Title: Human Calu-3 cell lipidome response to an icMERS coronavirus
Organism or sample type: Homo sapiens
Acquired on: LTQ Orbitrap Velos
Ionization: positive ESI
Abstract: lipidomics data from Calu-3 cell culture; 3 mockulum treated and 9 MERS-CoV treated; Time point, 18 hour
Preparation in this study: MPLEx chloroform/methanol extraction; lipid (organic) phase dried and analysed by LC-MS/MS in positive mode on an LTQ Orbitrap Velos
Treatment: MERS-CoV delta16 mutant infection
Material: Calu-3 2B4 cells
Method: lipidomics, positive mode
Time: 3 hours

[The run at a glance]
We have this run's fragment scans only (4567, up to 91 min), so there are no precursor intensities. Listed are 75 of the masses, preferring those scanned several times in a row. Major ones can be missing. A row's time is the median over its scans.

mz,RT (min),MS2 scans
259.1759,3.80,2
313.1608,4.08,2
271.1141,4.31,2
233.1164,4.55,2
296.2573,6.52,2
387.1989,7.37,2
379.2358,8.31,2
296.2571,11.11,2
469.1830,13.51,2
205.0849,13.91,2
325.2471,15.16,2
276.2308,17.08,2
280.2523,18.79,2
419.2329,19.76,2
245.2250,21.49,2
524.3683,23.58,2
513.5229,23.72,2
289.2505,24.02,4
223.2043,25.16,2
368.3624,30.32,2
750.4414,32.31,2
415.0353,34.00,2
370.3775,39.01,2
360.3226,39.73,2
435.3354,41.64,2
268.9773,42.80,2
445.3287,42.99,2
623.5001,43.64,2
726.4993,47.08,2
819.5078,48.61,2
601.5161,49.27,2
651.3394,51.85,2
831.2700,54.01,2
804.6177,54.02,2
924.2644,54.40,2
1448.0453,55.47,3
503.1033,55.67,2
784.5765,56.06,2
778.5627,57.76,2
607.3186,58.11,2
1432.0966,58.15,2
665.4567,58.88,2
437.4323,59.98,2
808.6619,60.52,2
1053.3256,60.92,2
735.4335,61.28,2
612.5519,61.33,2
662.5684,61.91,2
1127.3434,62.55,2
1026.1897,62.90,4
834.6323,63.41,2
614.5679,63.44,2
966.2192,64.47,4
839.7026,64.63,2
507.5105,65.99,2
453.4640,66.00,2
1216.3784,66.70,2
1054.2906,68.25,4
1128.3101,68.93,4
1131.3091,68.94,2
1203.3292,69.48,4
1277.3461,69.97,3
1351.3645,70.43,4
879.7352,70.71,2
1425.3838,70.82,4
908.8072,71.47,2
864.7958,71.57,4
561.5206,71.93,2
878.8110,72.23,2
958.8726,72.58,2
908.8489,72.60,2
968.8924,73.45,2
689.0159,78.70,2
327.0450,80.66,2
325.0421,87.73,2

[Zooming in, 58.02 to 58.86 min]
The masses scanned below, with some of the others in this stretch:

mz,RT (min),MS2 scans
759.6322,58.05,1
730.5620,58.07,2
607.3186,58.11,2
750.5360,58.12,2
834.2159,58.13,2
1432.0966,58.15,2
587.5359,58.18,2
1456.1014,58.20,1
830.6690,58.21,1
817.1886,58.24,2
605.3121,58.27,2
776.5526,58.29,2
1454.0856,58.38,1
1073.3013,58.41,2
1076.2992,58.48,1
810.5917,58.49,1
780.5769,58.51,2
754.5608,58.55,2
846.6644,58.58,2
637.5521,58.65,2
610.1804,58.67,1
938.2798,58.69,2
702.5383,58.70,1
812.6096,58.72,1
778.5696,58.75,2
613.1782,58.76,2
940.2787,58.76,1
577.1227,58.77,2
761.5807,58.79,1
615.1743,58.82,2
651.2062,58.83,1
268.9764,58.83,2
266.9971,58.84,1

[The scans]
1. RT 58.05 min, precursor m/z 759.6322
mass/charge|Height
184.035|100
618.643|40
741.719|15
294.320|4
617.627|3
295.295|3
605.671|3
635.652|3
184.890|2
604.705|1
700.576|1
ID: Best ion formula, uncertain: C43H88N2O6P+. This scan alone may not settle the call.

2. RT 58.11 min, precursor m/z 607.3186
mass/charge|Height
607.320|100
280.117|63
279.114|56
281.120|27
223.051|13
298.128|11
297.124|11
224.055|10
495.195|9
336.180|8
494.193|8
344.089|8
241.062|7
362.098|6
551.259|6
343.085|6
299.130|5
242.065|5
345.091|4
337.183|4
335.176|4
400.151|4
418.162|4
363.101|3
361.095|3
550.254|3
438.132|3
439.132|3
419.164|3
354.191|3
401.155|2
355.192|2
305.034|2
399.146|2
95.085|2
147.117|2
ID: Best ion formula, uncertain: C33H51O6P2+. What was isolated is the M+2 isotope of that ion.

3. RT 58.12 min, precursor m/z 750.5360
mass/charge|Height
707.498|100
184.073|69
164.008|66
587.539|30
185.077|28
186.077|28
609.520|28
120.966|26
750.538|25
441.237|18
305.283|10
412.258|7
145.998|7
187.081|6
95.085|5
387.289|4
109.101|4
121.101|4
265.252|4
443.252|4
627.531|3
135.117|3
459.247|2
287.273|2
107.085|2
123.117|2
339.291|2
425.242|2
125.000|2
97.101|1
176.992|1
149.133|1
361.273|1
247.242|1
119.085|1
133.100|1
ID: Best ion formula, uncertain: C41H78NNaO7P+. Likely class: Glycerophospholipids. This scan alone may not settle the call.
Annotated peaks: 95.085 C7H11+; 145.998 C2H6NNaO3P+; 164.008 C2H8NNaO4P+; 305.283 C21H37O+; 387.289 C25H39O3+; 412.258 C20H40NNaO4P+; 441.237 C21H39NaO6P+; 587.539 C39H71O3+; 609.520 C39H70NaO3+; 707.498 C39H73NaO7P+; 750.538 C41H78NNaO7P+ (precursor)

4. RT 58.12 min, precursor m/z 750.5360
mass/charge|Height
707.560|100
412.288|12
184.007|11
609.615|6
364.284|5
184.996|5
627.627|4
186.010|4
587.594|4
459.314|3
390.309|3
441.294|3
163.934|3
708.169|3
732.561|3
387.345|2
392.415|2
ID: Ion formula C41H78NNaO7P+; adduct and structure open. This scan alone may not settle the call.

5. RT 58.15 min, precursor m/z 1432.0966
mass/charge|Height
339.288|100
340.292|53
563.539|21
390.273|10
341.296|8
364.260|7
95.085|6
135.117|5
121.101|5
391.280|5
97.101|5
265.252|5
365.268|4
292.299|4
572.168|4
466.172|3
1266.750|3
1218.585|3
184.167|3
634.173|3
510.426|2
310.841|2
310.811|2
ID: Small ions: 135.117 C10H15+, 121.101 C9H13+, 95.085 C7H11+.

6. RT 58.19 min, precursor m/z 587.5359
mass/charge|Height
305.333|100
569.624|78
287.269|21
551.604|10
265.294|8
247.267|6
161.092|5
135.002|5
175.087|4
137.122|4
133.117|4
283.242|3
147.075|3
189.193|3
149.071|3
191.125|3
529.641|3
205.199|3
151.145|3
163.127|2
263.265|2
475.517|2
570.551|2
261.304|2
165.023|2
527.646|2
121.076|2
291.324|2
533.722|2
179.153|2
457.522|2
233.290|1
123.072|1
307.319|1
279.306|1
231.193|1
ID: Best ion formula, uncertain: C39H71O3+. This scan alone may not settle the call. Some main peaks are unassigned, so the spectrum may be mixed.

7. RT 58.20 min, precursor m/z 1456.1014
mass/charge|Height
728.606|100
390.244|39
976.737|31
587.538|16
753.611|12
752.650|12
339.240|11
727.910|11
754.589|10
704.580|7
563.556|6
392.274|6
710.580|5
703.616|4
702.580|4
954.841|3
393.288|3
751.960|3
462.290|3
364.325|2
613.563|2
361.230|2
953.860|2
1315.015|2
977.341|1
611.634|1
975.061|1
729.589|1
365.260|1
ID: Best ion formula, uncertain: C82H157N2O14P2+. Another ion of the same compound would help confirm this. Some main peaks are unassigned, so the spectrum may be mixed.

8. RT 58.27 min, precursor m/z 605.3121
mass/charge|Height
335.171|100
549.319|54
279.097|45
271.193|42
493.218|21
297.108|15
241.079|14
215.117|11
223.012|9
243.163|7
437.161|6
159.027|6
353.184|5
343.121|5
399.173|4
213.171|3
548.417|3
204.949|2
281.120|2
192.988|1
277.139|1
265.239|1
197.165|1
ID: Ion formula C33H51O6P2+; adduct and structure open. This scan alone may not settle the call.

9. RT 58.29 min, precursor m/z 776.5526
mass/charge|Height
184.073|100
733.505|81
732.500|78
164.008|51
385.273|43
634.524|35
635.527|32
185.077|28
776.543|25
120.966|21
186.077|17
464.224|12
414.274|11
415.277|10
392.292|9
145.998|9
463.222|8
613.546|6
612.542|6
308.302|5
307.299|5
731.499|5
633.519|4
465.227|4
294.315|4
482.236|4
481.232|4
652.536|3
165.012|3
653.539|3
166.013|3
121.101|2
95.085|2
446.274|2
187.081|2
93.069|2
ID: Best ion formula, uncertain: C45H79NO7P+. Likely class: Glycerophospholipids. This scan alone may not settle the call.
Annotated peaks: 184.073 C5H15NO4P+; 307.299 C21H39O+; 385.273 C25H37O3+; 392.292 C20H43NO4P+; 463.222 C25H36O6P+; 633.519 C36H74O6P+; 635.527 C42H69NO3+•; 731.499 C43H72O7P+; 733.505 C42H72NO7P+•

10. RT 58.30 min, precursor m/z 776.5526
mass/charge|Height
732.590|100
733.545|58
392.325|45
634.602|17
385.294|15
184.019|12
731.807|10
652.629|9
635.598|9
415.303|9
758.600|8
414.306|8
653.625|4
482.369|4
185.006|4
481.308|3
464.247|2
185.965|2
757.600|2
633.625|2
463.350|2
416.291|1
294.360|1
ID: Ion formula C45H79NO7P+; adduct and structure open. This scan alone may not settle the call. Some main peaks are unassigned, so the spectrum may be mixed.

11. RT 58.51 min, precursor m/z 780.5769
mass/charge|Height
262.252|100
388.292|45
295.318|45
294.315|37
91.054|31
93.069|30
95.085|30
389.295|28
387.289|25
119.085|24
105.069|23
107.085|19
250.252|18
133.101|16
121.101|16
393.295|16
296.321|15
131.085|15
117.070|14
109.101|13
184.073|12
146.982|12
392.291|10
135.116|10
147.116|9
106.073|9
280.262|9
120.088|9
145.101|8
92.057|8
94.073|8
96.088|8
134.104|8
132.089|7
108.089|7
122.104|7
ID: Best ion formula, uncertain: C45H81NO7P+. What was isolated is the M+2 isotope of that ion.

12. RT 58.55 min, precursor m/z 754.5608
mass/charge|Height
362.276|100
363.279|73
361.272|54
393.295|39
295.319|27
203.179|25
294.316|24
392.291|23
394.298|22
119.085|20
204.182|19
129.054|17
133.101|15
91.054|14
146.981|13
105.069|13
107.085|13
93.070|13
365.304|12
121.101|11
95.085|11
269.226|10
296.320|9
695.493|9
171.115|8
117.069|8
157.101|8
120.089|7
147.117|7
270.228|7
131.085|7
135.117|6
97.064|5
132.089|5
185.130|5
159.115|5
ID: Small ions: 157.101 C12H13+, 147.117 C11H15+, 135.117 C10H15+, 133.101 C10H13+, 131.085 C10H11+, 129.054 C6H9O3+, 121.101 C9H13+, 119.085 C9H11+, 117.069 C9H9+, 107.085 C8H11+, 105.069 C8H9+, 97.064 C6H9O+, 93.070 C7H9+, 91.054 C7H7+.

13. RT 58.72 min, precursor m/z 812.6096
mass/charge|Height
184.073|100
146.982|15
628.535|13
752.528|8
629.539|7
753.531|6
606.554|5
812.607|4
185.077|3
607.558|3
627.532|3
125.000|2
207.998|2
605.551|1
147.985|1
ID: C46H87NO8P+; most likely C46H86NO8P as [M+H]+. No structure assigned. Likely class: Glycerophospholipids.
Annotated peaks: 184.073 C5H15NO4P+; 812.607 C46H87NO8P+ (precursor)

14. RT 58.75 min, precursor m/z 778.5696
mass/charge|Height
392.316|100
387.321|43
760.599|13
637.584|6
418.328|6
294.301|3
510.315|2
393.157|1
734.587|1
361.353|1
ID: Best ion formula, uncertain: C45H81NO7P+.
Annotated peaks: 392.316 C24H42NO3+

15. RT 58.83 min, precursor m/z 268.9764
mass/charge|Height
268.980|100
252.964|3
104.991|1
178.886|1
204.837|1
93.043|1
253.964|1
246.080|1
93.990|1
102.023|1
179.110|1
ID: Likely inorganic or metal-containing ion. This scan alone may not settle the call.

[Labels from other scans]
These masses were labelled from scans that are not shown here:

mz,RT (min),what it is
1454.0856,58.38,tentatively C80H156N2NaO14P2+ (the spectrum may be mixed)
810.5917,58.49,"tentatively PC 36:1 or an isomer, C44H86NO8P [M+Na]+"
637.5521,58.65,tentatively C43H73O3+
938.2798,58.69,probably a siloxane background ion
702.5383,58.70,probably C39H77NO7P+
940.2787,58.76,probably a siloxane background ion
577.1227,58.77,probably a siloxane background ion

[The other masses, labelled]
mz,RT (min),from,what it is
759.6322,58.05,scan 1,tentatively C43H88N2O6P+
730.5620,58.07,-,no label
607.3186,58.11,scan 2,perhaps an isotope peak of C33H51O6P2+
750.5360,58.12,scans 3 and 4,tentatively C41H78NNaO7P+
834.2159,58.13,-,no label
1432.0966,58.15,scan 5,no label
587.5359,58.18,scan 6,tentatively C39H71O3+ (the spectrum may be mixed)
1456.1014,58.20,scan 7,tentatively C82H157N2O14P2+ (the spectrum may be mixed)
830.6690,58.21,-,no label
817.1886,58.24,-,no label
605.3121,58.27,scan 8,probably C33H51O6P2+
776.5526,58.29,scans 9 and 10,tentatively C45H79NO7P+
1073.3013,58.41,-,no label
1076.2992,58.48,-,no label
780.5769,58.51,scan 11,perhaps an isotope peak of C45H81NO7P+
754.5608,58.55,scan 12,no label
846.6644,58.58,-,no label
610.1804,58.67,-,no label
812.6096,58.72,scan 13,probably C46H86NO8P [M+H]+
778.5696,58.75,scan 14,tentatively C45H81NO7P+
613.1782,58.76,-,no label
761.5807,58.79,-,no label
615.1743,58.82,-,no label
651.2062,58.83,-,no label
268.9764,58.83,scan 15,probably an inorganic or metal-containing ion
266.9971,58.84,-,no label